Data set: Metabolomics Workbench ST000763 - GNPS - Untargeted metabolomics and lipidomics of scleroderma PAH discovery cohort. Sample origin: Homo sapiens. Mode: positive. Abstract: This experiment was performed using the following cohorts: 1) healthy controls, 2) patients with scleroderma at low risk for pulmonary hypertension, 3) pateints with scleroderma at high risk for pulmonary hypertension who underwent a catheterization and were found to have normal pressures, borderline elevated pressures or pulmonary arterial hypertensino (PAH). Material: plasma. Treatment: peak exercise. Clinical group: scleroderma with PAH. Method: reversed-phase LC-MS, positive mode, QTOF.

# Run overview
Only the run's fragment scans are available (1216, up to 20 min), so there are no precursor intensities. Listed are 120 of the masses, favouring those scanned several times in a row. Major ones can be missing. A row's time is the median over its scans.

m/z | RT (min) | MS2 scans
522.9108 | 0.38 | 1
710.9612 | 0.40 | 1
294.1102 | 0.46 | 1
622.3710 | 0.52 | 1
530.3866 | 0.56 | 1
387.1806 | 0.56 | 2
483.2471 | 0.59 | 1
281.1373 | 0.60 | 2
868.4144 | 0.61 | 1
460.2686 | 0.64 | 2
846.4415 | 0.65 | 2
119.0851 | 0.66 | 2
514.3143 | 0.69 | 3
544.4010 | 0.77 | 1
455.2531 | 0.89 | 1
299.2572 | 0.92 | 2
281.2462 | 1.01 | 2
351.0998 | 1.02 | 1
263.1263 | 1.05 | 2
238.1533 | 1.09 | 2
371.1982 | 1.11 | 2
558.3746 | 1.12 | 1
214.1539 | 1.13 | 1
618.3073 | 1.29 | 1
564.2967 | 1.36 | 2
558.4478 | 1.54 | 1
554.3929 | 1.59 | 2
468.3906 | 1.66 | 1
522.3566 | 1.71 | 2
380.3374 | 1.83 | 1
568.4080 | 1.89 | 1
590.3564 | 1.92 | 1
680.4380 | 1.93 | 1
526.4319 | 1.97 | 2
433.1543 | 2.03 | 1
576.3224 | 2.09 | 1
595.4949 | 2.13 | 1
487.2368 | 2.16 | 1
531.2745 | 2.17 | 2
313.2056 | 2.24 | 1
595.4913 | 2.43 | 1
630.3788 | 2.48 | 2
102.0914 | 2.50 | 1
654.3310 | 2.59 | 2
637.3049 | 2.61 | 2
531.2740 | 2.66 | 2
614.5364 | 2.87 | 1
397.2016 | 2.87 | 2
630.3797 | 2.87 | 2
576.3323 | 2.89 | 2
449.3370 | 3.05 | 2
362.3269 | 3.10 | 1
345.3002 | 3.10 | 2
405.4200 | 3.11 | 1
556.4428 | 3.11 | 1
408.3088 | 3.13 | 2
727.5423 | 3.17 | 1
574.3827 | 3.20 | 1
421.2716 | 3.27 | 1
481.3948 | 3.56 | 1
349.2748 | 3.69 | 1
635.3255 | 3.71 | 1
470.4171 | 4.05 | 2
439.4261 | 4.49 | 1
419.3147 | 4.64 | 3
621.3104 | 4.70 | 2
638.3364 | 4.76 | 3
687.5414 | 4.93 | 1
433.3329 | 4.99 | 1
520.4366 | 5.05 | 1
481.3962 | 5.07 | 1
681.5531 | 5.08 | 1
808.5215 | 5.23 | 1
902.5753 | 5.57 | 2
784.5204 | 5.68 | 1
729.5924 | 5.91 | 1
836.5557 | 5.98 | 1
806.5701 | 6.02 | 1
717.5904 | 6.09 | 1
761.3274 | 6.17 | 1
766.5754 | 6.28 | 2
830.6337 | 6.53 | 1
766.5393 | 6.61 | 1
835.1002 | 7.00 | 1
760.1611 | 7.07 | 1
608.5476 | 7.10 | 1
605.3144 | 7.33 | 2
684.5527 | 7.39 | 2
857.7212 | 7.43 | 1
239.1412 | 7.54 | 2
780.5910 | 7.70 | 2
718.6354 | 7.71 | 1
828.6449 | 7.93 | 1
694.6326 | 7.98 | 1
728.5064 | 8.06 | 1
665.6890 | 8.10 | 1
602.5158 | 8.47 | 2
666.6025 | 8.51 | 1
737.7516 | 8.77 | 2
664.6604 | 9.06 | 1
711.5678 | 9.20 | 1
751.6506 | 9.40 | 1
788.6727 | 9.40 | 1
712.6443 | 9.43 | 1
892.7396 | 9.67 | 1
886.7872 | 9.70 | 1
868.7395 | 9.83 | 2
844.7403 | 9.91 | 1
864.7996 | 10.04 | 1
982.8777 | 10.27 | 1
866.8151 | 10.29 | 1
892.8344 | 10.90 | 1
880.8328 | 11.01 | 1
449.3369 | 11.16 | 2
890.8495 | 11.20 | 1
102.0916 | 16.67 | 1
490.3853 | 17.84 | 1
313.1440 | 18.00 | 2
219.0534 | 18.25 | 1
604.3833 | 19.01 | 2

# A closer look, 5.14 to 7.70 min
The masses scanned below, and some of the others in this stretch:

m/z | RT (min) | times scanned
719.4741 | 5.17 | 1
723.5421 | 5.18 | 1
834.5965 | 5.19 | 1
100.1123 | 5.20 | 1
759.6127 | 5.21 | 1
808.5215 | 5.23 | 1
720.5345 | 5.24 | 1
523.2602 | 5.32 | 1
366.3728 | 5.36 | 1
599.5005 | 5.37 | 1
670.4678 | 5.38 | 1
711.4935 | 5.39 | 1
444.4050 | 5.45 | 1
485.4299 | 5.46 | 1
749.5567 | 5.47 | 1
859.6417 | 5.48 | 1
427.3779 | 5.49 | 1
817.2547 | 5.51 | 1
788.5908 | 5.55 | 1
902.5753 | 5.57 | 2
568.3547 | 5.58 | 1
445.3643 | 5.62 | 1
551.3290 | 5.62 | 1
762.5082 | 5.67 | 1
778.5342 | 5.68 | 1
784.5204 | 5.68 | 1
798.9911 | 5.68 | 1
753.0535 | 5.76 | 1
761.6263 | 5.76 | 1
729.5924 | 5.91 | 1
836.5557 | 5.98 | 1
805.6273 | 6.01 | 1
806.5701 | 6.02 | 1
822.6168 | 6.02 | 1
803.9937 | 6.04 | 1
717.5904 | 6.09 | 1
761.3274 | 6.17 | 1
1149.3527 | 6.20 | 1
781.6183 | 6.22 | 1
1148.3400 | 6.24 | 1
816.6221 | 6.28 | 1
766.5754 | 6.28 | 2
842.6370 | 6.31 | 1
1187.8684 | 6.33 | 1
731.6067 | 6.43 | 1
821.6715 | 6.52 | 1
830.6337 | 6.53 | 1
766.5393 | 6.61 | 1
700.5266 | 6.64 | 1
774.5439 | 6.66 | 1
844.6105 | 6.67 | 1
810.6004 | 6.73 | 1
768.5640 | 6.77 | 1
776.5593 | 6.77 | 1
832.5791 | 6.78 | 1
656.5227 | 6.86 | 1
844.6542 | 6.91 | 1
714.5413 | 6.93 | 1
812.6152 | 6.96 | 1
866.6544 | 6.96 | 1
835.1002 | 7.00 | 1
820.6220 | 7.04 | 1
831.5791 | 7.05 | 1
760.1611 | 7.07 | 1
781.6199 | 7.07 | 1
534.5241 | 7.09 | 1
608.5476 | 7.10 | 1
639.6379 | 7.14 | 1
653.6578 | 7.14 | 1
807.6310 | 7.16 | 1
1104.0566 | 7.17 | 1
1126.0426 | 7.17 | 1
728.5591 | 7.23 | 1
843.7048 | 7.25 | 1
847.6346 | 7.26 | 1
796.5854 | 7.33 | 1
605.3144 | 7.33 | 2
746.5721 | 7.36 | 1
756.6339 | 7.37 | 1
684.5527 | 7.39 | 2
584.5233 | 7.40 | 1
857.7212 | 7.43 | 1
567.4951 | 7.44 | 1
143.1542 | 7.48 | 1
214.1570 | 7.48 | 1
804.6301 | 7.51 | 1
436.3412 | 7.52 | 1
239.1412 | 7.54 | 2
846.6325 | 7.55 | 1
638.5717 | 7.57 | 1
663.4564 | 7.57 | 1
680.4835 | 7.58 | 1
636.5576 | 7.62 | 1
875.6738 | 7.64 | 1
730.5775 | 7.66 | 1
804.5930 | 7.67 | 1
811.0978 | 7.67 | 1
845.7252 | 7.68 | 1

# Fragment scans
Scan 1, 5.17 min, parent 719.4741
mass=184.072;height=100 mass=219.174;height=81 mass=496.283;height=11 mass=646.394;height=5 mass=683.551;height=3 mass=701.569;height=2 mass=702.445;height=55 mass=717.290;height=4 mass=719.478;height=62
Neutral losses: NH3 to 702.445. Ranked ion formulas (unconfirmed): C42H63N4O6+, score 0.21. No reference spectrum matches.

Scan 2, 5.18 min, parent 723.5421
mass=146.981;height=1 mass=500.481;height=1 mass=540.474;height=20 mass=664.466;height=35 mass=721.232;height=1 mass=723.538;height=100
Tentatively the lipid SM 34:2;O2 (C39H77N2O6P, [M+Na]+).
Peak formulas, by exact mass: m/z 664.466 C36H68NNaO6P+; m/z 723.538 precursor

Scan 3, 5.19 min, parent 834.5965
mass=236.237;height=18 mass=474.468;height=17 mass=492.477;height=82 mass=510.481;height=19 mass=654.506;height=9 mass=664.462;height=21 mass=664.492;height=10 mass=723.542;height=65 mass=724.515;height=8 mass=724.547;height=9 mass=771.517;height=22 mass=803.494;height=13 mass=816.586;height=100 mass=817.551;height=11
Tentative composition C44H84NO13+. A better scan would help confirm this.
Peak formulas, by exact mass: m/z 236.237 C16H30N+; m/z 474.468 C32H60NO+; m/z 492.477 C32H62NO2+; m/z 664.462 C34H66NO11+; m/z 723.542 C42H75O9+; m/z 816.586 C44H82NO12+

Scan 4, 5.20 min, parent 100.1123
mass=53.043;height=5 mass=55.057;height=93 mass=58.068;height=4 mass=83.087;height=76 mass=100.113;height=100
Ion formula C6H14N+; adduct and structure open.

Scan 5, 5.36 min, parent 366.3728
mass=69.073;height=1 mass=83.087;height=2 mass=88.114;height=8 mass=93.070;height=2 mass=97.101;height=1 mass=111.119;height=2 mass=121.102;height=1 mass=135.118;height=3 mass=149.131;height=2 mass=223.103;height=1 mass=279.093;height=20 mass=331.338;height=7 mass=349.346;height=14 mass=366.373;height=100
Neutral losses: NH3 to 349.346. Small ions: 121.102 C9H13+, 97.101 C7H13+, 93.070 C7H9+. No formula scored well. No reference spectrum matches.

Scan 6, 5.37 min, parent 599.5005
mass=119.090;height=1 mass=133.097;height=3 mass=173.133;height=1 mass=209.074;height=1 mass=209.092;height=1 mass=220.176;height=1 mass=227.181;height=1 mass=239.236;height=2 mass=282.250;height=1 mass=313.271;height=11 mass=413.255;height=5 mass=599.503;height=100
Small ions: 173.133 C13H17+, 133.097 C5H13N2O2+. No formula scored well. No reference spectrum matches.

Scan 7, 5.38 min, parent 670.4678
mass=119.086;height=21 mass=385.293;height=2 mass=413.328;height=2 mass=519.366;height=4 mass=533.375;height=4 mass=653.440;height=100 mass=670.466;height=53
Likely formula C40H60O7 ([M+NH4]+, ion C40H64NO7+).
Peak formulas, by exact mass: m/z 119.086 C9H11+; m/z 519.366 C31H51O6+; m/z 653.440 C40H61O7+; m/z 670.466 precursor

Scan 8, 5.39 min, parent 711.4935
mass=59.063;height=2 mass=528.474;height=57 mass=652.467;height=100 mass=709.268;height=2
Tentative composition C42H67N2O7+. This ion alone may not settle the call.
Peak formulas, by exact mass: m/z 652.467 C41H64O6+•

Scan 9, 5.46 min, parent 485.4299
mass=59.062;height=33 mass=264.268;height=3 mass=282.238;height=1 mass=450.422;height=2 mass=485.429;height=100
Tentative composition C28H57N2O4+. This ion alone may not settle the call.

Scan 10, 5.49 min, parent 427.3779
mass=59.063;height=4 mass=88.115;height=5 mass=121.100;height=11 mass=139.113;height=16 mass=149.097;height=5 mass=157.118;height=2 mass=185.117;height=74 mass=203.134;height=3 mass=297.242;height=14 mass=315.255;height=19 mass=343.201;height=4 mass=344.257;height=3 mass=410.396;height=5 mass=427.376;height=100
Likely formula C26H50O4 ([M+H]+, ion C26H51O4+). Likely class: Fatty Acyls. A better scan would help confirm this.
Candidates for C26H50O4 [M+H]+, with the chance of each: Dioctyl sebacate, CCCCCCCCOC(=O)CCCCCCCCC(=O)OCCCCCCCC, p=11%; bis (2ethylhexyl) sebacate, CCCCC(CC)COC(=O)CCCCCCCCC(=O)OCC(CC)CCCC, p=9%; something else, p=80%
Peak formulas, by exact mass: m/z 121.100 C9H13+; m/z 149.097 C10H13O+; m/z 185.117 C10H17O3+; m/z 297.242 C18H33O3+; m/z 315.255 C18H35O4+; m/z 427.376 precursor

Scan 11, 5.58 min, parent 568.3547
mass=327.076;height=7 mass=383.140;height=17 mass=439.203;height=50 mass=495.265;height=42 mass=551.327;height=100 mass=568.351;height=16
Likely formula C34H47O4P ([M+NH4]+, ion C34H51NO4P+).
Candidates for C34H47O4P [M+NH4]+, with the chance of each: bis(2,4-ditert-butylphenyl) phenyl phosphate, CC(C)(C)c1ccc(OP(=O)(Oc2ccccc2)Oc2ccc(C(C)(C)C)cc2C(C)(C)C)c(C(C)(C)C)c1, p=22%; CC(C)(C)c1ccc(OP(=O)(Oc2ccc(C(C)(C)C)cc2)Oc2ccc(C(C)(C)C)cc2C(C)(C)C)cc1 (in silico), p=12%; something else, p=66%
Peak formulas, by exact mass: m/z 383.140 C22H24O4P+; m/z 439.203 C26H32O4P+; m/z 495.265 C30H40O4P+; m/z 551.327 C34H48O4P+; m/z 568.351 precursor

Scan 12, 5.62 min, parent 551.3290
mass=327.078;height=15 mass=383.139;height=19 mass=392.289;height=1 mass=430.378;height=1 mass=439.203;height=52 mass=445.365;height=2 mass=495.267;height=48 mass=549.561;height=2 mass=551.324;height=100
Elutes with scan 11, and the two masses fit one molecule, C34H47O4P, as [M+NH4]+ there and [M+H]+ here. Tentatively bis(2,4-ditert-butylphenyl) phenyl phosphate, CC(C)(C)c1ccc(OP(=O)(Oc2ccccc2)Oc2ccc(C(C)(C)C)cc2C(C)(C)C)c(C(C)(C)C)c1 (C34H47O4P, [M+H]+).
Candidates for C34H47O4P [M+H]+, with the chance of each: bis(2,4-ditert-butylphenyl) phenyl phosphate, CC(C)(C)c1ccc(OP(=O)(Oc2ccccc2)Oc2ccc(C(C)(C)C)cc2C(C)(C)C)c(C(C)(C)C)c1, p=55%; something else, p=45%
Peak formulas, by exact mass: m/z 327.078 C18H16O4P+; m/z 383.139 C22H24O4P+; m/z 439.203 C26H32O4P+; m/z 495.267 C30H40O4P+; m/z 551.324 precursor

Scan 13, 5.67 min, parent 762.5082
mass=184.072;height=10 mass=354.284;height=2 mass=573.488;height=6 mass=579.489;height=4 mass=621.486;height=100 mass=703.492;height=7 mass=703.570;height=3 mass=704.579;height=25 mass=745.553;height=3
Ion formula C43H73NO8P+; adduct and structure open.

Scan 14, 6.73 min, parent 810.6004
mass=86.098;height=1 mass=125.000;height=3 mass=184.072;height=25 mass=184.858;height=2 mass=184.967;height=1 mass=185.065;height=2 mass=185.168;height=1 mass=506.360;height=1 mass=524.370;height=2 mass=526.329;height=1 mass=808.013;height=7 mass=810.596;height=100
Lipid: PC 38:4 (C46H84NO8P, [M+H]+).
Peak formulas, by exact mass: m/z 125.000 C2H6O4P+; m/z 184.072 C5H15NO4P+; m/z 524.370 C26H55NO7P+; m/z 810.596 precursor

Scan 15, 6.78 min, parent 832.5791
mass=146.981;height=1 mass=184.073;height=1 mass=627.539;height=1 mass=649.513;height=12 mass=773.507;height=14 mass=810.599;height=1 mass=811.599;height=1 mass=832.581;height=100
Elutes with scan 14, and together they fit one molecule, C46H84NO8P, as [M+H]+ there and [M+Na]+ here. So this ion is probably C46H84NNaO8P+.
Peak formulas, by exact mass: m/z 146.981 C2H5NaO4P+; m/z 773.507 C43H75NaO8P+; m/z 832.581 precursor

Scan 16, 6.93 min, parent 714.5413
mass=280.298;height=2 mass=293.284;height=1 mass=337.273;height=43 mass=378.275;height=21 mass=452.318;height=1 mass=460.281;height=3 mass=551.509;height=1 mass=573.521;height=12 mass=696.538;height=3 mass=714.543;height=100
Tentative composition C40H77NO7P+.
Peak formulas, by exact mass: m/z 337.273 C21H37O3+; m/z 378.275 C19H41NO4P+; m/z 460.281 C23H43NO6P+; m/z 573.521 C38H69O3+; m/z 714.543 precursor

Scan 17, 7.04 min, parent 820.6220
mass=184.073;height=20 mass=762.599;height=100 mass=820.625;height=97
Tentative composition C48H87NO7P+. A better scan would help confirm this.

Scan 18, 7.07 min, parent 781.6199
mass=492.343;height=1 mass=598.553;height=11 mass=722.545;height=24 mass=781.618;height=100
Likely formula C43H87N2O6P ([M+Na]+, ion C43H87N2NaO6P+).
Peak formulas, by exact mass: m/z 722.545 C40H78NNaO6P+; m/z 781.618 precursor

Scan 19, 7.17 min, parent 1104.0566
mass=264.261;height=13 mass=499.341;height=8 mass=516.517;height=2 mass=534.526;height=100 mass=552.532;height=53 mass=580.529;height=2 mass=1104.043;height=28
Tentative composition C70H139N2O6+. Some main peaks are unassigned, so the spectrum may be mixed.

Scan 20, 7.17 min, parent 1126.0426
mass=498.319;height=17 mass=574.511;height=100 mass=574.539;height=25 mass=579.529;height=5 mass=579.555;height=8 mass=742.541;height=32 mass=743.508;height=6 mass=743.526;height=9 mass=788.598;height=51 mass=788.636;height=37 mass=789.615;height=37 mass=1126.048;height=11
Tentative composition C70H138N2NaO6+. This ion alone may not settle the call. Some main peaks are unassigned, so the spectrum may be mixed.

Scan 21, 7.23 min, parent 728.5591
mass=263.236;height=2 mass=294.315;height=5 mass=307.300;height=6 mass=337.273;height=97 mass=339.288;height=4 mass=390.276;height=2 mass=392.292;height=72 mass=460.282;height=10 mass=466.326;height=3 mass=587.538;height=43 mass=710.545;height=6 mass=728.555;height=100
Tentatively the lipid PE O-36:3 (C41H78NO7P, [M+H]+).
Peak formulas, by exact mass: m/z 294.315 C20H40N+; m/z 307.300 C21H39O+; m/z 337.273 C21H37O3+; m/z 339.288 C21H39O3+; m/z 392.292 C20H43NO4P+; m/z 460.282 C23H43NO6P+; m/z 587.538 C39H71O3+; m/z 710.545 C41H77NO6P+; m/z 728.555 precursor

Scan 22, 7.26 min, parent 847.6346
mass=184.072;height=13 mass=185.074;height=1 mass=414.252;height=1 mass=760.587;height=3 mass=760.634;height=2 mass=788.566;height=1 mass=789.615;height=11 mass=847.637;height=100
Tentatively the lipid PC O-42:7 (C50H88NO7P, [M+H]+). The selected precursor is its M+1 isotope peak.

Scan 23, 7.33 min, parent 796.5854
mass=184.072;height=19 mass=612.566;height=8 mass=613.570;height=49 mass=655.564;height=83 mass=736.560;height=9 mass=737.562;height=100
Tentative composition C45H83NO8P+.
Peak formulas, by exact mass: m/z 184.072 C5H15NO4P+; m/z 613.570 C38H78O3P+; m/z 655.564 C43H75O4+; m/z 736.560 C43H79NO6P+

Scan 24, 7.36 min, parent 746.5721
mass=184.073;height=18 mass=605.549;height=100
Ion formula C41H81NO8P+; adduct and structure open.
Peak formulas, by exact mass: m/z 184.073 C5H15NO4P+; m/z 605.549 C39H73O4+

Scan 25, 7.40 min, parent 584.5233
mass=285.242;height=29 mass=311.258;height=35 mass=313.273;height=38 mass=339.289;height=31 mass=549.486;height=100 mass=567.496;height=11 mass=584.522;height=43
Lipid: DG 32:1 (C35H66O5, [M+NH4]+).
Peak formulas, by exact mass: m/z 285.242 C17H33O3+; m/z 311.258 C19H35O3+; m/z 313.273 C19H37O3+; m/z 339.289 C21H39O3+; m/z 549.486 C35H65O4+; m/z 567.496 C35H67O5+; m/z 584.522 precursor

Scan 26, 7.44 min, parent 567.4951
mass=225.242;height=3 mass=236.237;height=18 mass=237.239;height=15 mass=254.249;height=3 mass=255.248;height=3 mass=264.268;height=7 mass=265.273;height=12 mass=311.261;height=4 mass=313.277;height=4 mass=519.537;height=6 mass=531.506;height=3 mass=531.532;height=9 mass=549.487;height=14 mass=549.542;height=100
Comes out with scan 25, and the two masses fit one molecule, C35H66O5, as [M+NH4]+ there and [M+H]+ here. So this ion is probably C35H67O5+.

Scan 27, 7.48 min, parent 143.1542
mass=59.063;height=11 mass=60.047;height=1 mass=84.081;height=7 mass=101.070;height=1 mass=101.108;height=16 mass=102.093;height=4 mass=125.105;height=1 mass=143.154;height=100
Likely formula C8H18N2 ([M+H]+, ion C8H19N2+). Likely class: Organonitrogen compounds.
Candidates for C8H18N2 [M+H]+, with the chance of each: N,N'-di(propan-2-yl)ethene-1,2-diamine, CC(C)NC=CNC(C)C, p=6%; N,N'-di(propan-2-yl)ethanimidamide, CC(=NC(C)C)NC(C)C, p=6%; something else, p=88%
Peak formulas, by exact mass: m/z 84.081 C5H10N+; m/z 101.108 C5H13N2+; m/z 143.154 precursor

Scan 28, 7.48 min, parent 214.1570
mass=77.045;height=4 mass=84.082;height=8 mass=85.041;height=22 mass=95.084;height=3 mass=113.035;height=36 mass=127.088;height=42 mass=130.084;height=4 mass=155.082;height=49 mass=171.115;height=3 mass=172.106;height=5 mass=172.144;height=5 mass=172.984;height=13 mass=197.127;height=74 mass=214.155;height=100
Likely formula C10H19N3O2 ([M+H]+, ion C10H20N3O2+).
Peak formulas, by exact mass: m/z 84.082 C5H10N+; m/z 85.041 C3H5N2O+; m/z 113.035 C4H5N2O2+; m/z 155.082 C7H11N2O2+; m/z 172.144 C8H18N3O+; m/z 197.127 C10H17N2O2+; m/z 214.155 precursor

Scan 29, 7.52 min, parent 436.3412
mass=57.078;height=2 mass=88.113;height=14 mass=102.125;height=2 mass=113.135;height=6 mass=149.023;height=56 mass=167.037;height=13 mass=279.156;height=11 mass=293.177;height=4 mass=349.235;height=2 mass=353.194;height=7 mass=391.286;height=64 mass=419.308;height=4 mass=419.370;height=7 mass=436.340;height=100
Ion formula C26H46NO4+; adduct and structure open. A better scan would help confirm this.
Peak formulas, by exact mass: m/z 149.023 C8H5O3+; m/z 391.286 C24H39O4+; m/z 436.340 precursor

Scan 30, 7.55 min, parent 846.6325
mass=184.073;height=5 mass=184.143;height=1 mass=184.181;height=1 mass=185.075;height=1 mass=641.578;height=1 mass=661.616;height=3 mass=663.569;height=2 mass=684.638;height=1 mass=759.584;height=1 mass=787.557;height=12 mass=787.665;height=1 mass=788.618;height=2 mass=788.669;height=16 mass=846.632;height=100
Tentative composition C48H90NNaO7P+. Likely class: Glycerophospholipids. A better scan would help confirm this.
Peak formulas, by exact mass: m/z 787.557 C45H81NaO7P+; m/z 846.632 precursor

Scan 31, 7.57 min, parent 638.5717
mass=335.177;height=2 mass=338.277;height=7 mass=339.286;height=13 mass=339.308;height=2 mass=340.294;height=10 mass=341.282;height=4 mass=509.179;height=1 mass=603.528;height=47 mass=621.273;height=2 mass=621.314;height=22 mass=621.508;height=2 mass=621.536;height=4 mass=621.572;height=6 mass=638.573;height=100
Ion formula C39H76NO5+; adduct and structure open. A better scan would help confirm this.

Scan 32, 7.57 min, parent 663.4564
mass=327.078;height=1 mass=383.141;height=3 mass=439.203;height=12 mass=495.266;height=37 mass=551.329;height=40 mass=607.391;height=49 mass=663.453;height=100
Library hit: Tris(2,4-di-tert-butylphenyl)phosphate; C42H63O4P; [M+H]+; CC(C)(C)c1ccc(OP(=O)(Oc2ccc(C(C)(C)C)cc2C(C)(C)C)Oc2ccc(C(C)(C)C)cc2C(C)(C)C)c(C(C)(C)C)c1. A positional isomer or stereoisomer could give the same spectrum.
Peak formulas, by exact mass: m/z 383.141 C22H24O4P+; m/z 439.203 C26H32O4P+; m/z 495.266 C30H40O4P+; m/z 551.329 C34H48O4P+; m/z 607.391 C38H56O4P+; m/z 663.453 precursor

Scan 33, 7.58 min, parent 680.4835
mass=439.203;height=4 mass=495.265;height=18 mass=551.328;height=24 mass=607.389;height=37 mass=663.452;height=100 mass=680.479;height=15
Elutes with scan 32, and together they fit one molecule, C42H63O4P, as [M+H]+ there and [M+NH4]+ here. [M+NH4]+ of C42H63O4P, probably Tris(2,4-di-tert-butylphenyl)phosphate, CC(C)(C)c1ccc(OP(=O)(Oc2ccc(C(C)(C)C)cc2C(C)(C)C)Oc2ccc(C(C)(C)C)cc2C(C)(C)C)c(C(C)(C)C)c1.
Candidates for C42H63O4P [M+NH4]+, with the chance of each: Tris(2,4-di-tert-butylphenyl)phosphate, CC(C)(C)c1ccc(OP(=O)(Oc2ccc(C(C)(C)C)cc2C(C)(C)C)Oc2ccc(C(C)(C)C)cc2C(C)(C)C)c(C(C)(C)C)c1, p=73%; tris(3,5-ditert-butylphenyl) phosphate, CC(C)(C)c1cc(OP(=O)(Oc2cc(C(C)(C)C)cc(C(C)(C)C)c2)Oc2cc(C(C)(C)C)cc(C(C)(C)C)c2)cc(C(C)(C)C)c1, p=4%; something else, p=23%
Peak formulas, by exact mass: m/z 439.203 C26H32O4P+; m/z 495.265 C30H40O4P+; m/z 551.328 C34H48O4P+; m/z 607.389 C38H56O4P+; m/z 663.452 C42H64O4P+; m/z 680.479 precursor

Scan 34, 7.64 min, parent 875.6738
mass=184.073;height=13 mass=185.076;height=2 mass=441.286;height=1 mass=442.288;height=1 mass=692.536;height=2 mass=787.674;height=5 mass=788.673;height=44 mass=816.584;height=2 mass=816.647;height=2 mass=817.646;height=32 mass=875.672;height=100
Tentative composition C52H93NO7P+. The selected precursor is its M+1 isotope peak.

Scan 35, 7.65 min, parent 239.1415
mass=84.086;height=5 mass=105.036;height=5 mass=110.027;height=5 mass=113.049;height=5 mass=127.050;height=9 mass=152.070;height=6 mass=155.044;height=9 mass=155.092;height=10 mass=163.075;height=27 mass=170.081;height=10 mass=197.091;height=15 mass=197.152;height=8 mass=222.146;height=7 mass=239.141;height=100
No formula scored well. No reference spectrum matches.

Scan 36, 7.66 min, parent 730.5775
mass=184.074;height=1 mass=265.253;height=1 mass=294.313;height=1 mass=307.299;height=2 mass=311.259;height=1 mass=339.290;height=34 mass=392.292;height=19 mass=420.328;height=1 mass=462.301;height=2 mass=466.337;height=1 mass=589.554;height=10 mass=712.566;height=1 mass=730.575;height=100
Tentatively the lipid PE O-36:2 (C41H80NO7P, [M+H]+).
Peak formulas, by exact mass: m/z 307.299 C21H39O+; m/z 339.290 C21H39O3+; m/z 392.292 C20H43NO4P+; m/z 589.554 C39H73O3+; m/z 730.575 precursor

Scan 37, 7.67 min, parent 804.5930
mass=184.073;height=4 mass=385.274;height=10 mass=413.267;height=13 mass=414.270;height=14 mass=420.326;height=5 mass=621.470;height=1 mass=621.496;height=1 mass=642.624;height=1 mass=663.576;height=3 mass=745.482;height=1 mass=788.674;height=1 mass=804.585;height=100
Tentative composition C47H83NO7P+. A better scan would help confirm this.
Peak formulas, by exact mass: m/z 184.073 C5H15NO4P+; m/z 804.585 precursor

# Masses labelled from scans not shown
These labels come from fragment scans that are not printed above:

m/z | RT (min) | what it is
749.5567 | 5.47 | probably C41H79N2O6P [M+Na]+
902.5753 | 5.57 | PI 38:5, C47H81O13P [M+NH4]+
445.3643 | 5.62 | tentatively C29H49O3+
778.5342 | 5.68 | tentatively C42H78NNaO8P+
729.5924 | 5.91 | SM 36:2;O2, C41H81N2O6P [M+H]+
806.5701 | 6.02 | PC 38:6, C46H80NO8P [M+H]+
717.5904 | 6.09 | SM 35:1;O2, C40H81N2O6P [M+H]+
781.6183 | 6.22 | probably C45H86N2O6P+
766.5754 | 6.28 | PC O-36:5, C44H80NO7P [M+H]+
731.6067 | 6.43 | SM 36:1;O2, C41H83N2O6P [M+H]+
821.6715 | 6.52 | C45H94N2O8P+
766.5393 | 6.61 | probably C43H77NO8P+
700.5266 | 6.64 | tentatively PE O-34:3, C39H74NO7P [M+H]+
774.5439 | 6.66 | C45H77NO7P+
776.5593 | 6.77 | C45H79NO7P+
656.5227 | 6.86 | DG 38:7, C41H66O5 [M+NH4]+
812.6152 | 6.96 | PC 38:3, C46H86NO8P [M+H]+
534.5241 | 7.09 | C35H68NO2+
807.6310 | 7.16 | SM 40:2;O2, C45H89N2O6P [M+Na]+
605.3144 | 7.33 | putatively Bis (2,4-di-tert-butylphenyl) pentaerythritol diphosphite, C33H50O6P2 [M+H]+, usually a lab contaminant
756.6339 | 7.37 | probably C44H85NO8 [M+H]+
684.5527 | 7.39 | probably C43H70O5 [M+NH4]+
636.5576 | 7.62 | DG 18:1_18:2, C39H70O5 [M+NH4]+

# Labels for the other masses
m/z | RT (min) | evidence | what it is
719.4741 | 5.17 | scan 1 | not assigned
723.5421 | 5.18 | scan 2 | tentatively SM 34:2;O2, C39H77N2O6P [M+Na]+
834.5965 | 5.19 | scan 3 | tentatively C44H84NO13+
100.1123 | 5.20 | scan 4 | probably C6H14N+
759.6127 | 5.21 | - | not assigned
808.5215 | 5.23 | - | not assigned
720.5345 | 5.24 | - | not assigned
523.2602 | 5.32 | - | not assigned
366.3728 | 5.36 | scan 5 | not assigned
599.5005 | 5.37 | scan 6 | not assigned
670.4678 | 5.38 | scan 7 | probably C40H60O7 [M+NH4]+
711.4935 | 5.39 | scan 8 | tentatively C42H67N2O7+
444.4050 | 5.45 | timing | probably [M+NH4]+ of the molecule that gives 427.3779 (C26H50O4)
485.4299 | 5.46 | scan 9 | tentatively C28H57N2O4+
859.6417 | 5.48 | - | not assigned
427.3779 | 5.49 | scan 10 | probably C26H50O4 [M+H]+
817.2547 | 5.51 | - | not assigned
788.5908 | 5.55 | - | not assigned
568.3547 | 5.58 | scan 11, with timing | probably [M+NH4]+ of the molecule that gives 551.3290 (tentatively bis(2,4-ditert-butylphenyl) phenyl phosphate), usually a lab contaminant
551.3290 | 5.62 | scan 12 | tentatively bis(2,4-ditert-butylphenyl) phenyl phosphate, C34H47O4P [M+H]+, usually a lab contaminant
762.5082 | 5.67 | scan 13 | probably C43H73NO8P+
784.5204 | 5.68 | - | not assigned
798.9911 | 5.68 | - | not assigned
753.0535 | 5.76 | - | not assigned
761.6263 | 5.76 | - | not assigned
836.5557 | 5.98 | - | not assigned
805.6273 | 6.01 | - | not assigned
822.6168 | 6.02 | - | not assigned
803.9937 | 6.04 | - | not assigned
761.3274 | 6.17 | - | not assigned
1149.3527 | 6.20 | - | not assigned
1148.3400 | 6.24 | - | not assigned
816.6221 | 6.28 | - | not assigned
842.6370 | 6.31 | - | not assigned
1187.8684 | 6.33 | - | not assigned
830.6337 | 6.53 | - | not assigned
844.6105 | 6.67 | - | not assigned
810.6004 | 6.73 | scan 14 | PC 38:4, C46H84NO8P [M+H]+
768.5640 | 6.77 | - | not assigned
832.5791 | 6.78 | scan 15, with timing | probably [M+Na]+ of the molecule that gives 810.6004 (PC 38:4)
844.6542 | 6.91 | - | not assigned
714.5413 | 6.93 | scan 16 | tentatively C40H77NO7P+
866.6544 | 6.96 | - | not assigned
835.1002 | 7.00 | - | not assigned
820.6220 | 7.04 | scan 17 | tentatively C48H87NO7P+
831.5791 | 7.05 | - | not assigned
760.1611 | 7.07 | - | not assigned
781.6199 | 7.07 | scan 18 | probably C43H87N2O6P [M+Na]+
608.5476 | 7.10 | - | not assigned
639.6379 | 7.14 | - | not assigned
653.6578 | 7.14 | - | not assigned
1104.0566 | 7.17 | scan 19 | tentatively C70H139N2O6+ (the spectrum may be mixed)
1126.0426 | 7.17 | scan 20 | tentatively C70H138N2NaO6+ (the spectrum may be mixed)
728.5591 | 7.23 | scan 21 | tentatively PE O-36:3, C41H78NO7P [M+H]+
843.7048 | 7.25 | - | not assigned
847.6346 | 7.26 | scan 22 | perhaps an isotope peak of C50H89NO7P+
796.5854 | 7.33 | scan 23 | tentatively C45H83NO8P+
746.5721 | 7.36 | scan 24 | C41H81NO8P+
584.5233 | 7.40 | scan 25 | DG 32:1, C35H66O5 [M+NH4]+
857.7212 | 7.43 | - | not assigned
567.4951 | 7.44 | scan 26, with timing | probably [M+H]+ of the molecule that gives 584.5233 (DG 32:1)
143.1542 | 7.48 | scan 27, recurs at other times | probably C8H18N2 [M+H]+ (perhaps background, or a peak's tail)
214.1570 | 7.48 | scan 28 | probably C10H19N3O2 [M+H]+
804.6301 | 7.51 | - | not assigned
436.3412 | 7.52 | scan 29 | probably C26H46NO4+
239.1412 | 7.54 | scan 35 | not assigned
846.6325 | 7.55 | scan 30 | tentatively C48H90NNaO7P+
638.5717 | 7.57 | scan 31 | probably C39H76NO5+
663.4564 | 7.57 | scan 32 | putatively Tris(2,4-di-tert-butylphenyl)phosphate, C42H63O4P [M+H]+, usually a lab contaminant
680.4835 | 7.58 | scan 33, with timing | probably [M+NH4]+ of the molecule that gives 663.4564 (putatively Tris(2,4-di-tert-butylphenyl)phosphate), usually a lab contaminant
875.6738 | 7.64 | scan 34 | perhaps an isotope peak of C52H93NO7P+
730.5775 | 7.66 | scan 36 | tentatively PE O-36:2, C41H80NO7P [M+H]+
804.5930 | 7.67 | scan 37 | tentatively C47H83NO7P+
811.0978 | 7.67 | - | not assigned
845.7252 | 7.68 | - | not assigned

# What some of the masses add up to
- At 5.49 min, 2 masses probably come from one molecule, C26H50O4: 427.3779 [M+H]+ and 444.4050 [M+NH4]+.
- At 5.62 min, 2 masses probably come from one molecule, tentatively bis(2,4-ditert-butylphenyl) phenyl phosphate (C34H47O4P), usually a lab contaminant: 551.3290 [M+H]+ and 568.3547 [M+NH4]+.
- At 6.73 min, 2 masses probably come from one molecule, PC 38:4 (C46H84NO8P): 810.6004 [M+H]+ and 832.5791 [M+Na]+.
- At 7.40 min, 2 masses probably come from one molecule, DG 32:1 (C35H66O5): 584.5233 [M+NH4]+ and 567.4951 [M+H]+.
- At 7.57 min, 2 masses probably come from one molecule, putatively Tris(2,4-di-tert-butylphenyl)phosphate (C42H63O4P), usually a lab contaminant: 663.4564 [M+H]+ and 680.4835 [M+NH4]+.